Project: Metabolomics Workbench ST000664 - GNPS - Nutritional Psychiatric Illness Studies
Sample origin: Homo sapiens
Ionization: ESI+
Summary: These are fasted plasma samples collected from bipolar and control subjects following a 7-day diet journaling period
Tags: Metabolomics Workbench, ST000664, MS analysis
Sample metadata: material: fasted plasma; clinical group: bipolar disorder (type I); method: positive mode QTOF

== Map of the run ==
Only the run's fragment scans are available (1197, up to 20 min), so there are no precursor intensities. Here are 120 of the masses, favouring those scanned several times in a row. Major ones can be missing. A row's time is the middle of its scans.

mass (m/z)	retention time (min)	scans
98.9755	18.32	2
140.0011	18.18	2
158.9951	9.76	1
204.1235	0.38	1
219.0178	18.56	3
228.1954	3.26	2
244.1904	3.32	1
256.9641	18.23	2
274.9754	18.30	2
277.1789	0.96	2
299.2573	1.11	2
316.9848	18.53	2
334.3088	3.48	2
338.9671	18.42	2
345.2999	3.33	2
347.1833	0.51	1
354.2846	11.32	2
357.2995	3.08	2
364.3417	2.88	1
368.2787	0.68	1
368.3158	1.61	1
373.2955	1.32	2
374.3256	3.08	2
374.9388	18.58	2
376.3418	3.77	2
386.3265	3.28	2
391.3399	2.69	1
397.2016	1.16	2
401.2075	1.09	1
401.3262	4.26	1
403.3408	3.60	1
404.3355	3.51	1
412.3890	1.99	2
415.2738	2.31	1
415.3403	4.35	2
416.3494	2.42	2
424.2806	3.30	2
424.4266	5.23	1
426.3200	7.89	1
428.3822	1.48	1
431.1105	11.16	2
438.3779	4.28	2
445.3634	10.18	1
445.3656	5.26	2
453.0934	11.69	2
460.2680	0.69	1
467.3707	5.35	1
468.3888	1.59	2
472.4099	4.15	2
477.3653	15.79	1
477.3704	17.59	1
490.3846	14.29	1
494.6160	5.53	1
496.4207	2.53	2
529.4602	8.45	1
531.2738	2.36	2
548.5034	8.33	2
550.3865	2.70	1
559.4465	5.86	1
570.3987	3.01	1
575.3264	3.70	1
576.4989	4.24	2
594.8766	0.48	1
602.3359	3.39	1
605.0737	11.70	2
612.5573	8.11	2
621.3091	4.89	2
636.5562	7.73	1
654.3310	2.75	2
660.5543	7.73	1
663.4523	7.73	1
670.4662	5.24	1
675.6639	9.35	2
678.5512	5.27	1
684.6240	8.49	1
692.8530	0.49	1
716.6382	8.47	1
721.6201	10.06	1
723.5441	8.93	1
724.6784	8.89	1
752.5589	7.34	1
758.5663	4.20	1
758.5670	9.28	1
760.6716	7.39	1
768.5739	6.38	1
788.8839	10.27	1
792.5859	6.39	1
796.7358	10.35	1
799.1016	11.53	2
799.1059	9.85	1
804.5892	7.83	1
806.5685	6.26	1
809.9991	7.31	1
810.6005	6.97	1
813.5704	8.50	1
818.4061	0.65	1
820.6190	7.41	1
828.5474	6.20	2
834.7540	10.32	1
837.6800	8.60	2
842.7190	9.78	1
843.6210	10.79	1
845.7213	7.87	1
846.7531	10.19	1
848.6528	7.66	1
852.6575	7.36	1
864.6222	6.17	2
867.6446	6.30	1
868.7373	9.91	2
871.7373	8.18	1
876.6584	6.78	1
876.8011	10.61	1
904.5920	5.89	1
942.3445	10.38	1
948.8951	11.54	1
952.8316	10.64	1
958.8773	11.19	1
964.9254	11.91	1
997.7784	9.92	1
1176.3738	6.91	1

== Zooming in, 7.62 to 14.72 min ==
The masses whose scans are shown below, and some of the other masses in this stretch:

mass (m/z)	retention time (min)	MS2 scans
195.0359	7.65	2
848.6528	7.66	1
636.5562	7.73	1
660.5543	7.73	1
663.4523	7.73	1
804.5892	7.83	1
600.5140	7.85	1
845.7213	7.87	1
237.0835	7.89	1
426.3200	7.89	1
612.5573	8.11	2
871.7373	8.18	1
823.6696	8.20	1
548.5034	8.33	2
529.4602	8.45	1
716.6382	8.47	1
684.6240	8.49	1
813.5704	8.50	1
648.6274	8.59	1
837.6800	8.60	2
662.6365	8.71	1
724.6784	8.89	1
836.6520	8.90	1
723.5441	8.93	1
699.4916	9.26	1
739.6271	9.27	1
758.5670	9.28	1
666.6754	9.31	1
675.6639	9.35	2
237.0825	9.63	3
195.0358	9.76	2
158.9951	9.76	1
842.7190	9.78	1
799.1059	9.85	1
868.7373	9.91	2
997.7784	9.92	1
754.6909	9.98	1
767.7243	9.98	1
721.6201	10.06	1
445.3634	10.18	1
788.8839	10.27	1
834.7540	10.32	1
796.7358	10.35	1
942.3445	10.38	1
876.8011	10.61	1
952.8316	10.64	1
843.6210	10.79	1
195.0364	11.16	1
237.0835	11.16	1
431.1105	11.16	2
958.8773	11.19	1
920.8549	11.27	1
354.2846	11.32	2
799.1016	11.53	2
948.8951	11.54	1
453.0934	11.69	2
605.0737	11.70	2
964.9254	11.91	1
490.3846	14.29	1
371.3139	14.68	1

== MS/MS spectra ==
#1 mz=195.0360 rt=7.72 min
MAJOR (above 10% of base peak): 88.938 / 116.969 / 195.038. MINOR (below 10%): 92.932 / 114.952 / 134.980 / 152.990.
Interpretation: Likely inorganic or metal-containing ion. (p = 0.80)

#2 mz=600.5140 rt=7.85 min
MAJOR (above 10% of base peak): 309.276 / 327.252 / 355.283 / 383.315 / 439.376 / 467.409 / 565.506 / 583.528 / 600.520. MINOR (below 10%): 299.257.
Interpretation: The ion is C35H70NO6+. (p = 1.00).
Assigned peaks: m/z 299.257 C18H35O3+ | m/z 327.252 C19H35O4+ | m/z 355.283 C21H39O4+ | m/z 383.315 C23H43O4+ | m/z 439.376 C27H51O4+ | m/z 467.409 C29H55O4+ | m/z 600.520 C35H70NO6+ (precursor)

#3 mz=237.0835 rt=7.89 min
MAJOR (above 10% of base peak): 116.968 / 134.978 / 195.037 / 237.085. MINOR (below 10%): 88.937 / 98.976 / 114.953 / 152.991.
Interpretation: Likely inorganic or metal-containing ion. (p = 0.93)

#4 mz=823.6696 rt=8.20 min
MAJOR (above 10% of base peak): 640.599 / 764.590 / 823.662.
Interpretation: Lipid SM 41:1;O2 (C46H93N2O6P, [M+Na]+); chains and positions are not fixed. (p = 0.95).
Assigned peaks: m/z 764.590 C43H84NNaO6P+ loss of C3H9N | m/z 823.662 C46H93N2NaO6P+ (precursor)

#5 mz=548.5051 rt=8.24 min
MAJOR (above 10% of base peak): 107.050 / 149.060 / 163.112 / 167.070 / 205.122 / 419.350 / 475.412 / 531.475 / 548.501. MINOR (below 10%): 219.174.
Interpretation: [M+NH4]+ of C35H62O3; probably Irganox 1076, CCCCCCCCCCCCCCCCCCOC(=O)CCc1cc(C(C)(C)C)c(O)c(C(C)(C)C)c1 or a near isomer. (p = 0.81).
Assigned peaks: m/z 107.050 C7H7O+ | m/z 149.060 C9H9O2+ | m/z 163.112 C11H15O+ | m/z 167.070 C9H11O3+ | m/z 205.122 C13H17O2+ | m/z 219.174 C15H23O+ | m/z 419.350 C27H47O3+ | m/z 475.412 C31H55O3+ loss of C4H11N | m/z 531.475 C35H63O3+ loss of NH3 | m/z 548.501 C35H66NO3+ (precursor)

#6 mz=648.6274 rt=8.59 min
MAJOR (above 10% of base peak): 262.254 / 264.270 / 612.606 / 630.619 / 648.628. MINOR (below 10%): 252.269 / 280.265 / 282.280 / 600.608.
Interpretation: Lipid: Cer 42:2;O2 (C42H81NO3, [M+H]+).
Assigned peaks: m/z 262.254 C18H32N+ | m/z 264.270 C18H34N+ | m/z 282.280 C18H36NO+ | m/z 612.606 C42H78NO+ loss of 2 H2O | m/z 630.619 C42H80NO2+ loss of H2O | m/z 648.628 C42H82NO3+ (precursor)

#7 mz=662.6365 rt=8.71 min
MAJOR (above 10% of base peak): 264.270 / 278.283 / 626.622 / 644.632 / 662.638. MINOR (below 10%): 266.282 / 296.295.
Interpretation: A weak lead: Cer 43:2;O2, C43H83NO3, [M+H]+. (p = 0.59).
Assigned peaks: m/z 264.270 C18H34N+ | m/z 278.283 C19H36N+ | m/z 296.295 C19H38NO+ | m/z 626.622 C43H80NO+ loss of 2 H2O | m/z 644.632 C43H82NO2+ loss of H2O | m/z 662.638 C43H84NO3+ (precursor)

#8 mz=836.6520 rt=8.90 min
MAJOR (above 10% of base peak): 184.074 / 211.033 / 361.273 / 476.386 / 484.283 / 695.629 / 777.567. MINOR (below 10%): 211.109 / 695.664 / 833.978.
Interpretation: The ion is C49H91NO7P+. (p = 0.97).
Assigned peaks: m/z 184.074 C5H15NO4P+ | m/z 211.109 C8H20O4P+ | m/z 361.273 C23H37O3+ | m/z 476.386 C26H55NO4P+ | m/z 484.283 C25H43NO6P+

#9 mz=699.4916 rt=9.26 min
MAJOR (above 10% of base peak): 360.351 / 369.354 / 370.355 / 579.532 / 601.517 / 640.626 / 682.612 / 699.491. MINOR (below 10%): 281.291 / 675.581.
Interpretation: Best ion formula, uncertain: C37H73NaO8P+. A better scan would help confirm this. (p = 0.82).
Assigned peaks: m/z 369.354 C27H45+ | m/z 579.532 C35H72NaO4+ | m/z 601.517 C37H70NaO4+ loss of H3PO4 | m/z 699.491 C37H73NaO8P+ (precursor)

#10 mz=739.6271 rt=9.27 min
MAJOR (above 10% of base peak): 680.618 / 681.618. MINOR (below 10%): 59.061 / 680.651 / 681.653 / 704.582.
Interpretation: Best ion formula, uncertain: C47H83N2O4+. This ion alone may not settle the call. (p = 0.50).
Assigned peaks: m/z 59.061 C2H7N2+ | m/z 680.618 C45H80N2O2+•

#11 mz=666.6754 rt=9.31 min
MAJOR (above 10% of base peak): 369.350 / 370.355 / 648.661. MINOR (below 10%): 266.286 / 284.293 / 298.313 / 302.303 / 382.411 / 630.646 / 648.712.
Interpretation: C43H88NO3+; most likely C43H87NO3 as [M+H]+. No structure assigned. (p = 0.96).
Assigned peaks: m/z 284.293 C18H38NO+ | m/z 298.313 C19H40NO+ | m/z 648.661 C43H86NO2+ loss of H2O

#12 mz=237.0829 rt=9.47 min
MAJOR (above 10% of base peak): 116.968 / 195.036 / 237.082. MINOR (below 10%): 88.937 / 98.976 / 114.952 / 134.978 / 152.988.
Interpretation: Likely inorganic or metal-containing ion. (p = 0.93)

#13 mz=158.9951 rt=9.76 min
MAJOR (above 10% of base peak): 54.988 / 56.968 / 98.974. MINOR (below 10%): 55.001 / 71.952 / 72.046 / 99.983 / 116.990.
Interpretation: Likely inorganic or metal-containing ion. (p = 0.80)

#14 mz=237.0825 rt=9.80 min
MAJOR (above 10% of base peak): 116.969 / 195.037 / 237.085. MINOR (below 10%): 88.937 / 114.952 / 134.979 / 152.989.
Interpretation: Likely inorganic or metal-containing ion. (p = 0.93)

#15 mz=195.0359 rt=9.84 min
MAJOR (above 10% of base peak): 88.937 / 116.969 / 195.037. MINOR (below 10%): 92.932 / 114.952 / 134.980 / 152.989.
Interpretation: Likely inorganic or metal-containing ion. (p = 0.80)

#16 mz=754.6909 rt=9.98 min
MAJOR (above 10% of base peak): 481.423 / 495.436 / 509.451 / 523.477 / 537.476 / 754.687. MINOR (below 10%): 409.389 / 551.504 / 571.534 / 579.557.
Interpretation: The ion is C46H92NO6+. A better scan would help confirm this.

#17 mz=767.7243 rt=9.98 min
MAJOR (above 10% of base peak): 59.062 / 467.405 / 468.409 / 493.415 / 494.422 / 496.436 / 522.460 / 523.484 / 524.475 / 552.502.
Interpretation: Best ion formula, uncertain: C47H95N2O5+. This ion alone may not settle the call.

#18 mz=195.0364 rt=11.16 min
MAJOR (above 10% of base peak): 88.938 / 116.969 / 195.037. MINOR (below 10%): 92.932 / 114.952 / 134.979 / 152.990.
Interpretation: Likely inorganic or metal-containing ion. (p = 0.80)

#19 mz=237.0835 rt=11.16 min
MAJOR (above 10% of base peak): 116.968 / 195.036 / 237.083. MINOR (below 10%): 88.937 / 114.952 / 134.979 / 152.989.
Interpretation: Likely inorganic or metal-containing ion. (p = 0.93)

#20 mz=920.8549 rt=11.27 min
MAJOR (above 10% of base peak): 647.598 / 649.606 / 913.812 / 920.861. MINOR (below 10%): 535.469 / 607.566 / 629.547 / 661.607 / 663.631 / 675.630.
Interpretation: Best ion formula, uncertain: C58H114NO6+. A better scan would help confirm this.

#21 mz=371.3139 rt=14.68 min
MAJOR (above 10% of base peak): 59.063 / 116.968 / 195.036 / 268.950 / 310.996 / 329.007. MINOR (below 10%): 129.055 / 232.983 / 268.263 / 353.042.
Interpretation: Best ion formula, uncertain: C22H43O4+. This spectrum alone may not be enough to confirm it. Some main peaks are unassigned, so the spectrum may be mixed.

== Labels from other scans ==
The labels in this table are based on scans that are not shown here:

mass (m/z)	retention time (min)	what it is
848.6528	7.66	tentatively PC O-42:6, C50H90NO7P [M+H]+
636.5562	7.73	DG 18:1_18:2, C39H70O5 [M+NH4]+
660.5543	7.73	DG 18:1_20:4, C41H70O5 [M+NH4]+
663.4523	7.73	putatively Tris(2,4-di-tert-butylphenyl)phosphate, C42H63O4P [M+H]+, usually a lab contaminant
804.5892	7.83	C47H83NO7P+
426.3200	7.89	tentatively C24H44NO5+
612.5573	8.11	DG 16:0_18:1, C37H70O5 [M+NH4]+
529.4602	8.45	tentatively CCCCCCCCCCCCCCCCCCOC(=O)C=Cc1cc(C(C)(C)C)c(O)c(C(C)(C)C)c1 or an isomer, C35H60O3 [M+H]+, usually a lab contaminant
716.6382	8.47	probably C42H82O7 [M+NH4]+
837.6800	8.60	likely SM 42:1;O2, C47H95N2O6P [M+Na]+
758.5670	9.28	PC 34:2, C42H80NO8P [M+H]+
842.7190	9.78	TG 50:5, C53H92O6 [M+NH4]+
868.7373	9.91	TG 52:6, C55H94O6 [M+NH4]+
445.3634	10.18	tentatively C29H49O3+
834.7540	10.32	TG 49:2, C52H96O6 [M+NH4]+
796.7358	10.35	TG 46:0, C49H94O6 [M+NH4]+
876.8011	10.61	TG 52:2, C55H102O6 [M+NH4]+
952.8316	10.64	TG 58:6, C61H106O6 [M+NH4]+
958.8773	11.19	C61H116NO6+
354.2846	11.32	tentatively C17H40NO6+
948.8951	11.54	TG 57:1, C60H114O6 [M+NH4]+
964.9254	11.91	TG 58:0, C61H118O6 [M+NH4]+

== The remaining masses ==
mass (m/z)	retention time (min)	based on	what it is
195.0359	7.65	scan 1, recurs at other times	probably an inorganic or metal-containing ion (perhaps background, or a peak's tail)
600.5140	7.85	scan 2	C35H70NO6+
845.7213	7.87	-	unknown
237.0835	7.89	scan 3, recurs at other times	probably an inorganic or metal-containing ion (perhaps background, or a peak's tail)
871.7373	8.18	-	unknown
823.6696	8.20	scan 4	SM 41:1;O2, C46H93N2O6P [M+Na]+
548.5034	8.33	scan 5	likely Irganox 1076 or an isomer, C35H62O3 [M+NH4]+, usually a lab contaminant
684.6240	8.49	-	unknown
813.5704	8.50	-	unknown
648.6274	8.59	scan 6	Cer 42:2;O2, C42H81NO3 [M+H]+
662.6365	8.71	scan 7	tentatively Cer 43:2;O2, C43H83NO3 [M+H]+
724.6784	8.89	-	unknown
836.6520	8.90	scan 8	C49H91NO7P+
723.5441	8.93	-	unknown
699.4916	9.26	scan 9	tentatively C37H73NaO8P+
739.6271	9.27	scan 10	tentatively C47H83N2O4+
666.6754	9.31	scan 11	probably C43H87NO3 [M+H]+
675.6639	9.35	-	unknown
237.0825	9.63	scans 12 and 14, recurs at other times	probably an inorganic or metal-containing ion (perhaps background, or a peak's tail)
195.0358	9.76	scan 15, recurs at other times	probably an inorganic or metal-containing ion (perhaps background, or a peak's tail)
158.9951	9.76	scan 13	probably an inorganic or metal-containing ion
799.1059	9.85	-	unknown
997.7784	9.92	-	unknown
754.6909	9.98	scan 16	probably C46H92NO6+
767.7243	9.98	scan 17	tentatively C47H95N2O5+
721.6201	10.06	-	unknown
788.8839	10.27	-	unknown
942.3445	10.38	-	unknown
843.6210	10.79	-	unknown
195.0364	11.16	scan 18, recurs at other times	probably an inorganic or metal-containing ion (perhaps background, or a peak's tail)
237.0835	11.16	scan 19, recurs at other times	probably an inorganic or metal-containing ion (perhaps background, or a peak's tail)
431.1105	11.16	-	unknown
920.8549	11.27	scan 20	tentatively C58H114NO6+
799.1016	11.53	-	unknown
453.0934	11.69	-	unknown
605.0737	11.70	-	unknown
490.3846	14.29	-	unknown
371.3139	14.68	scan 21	tentatively C22H43O4+ (the spectrum may be mixed)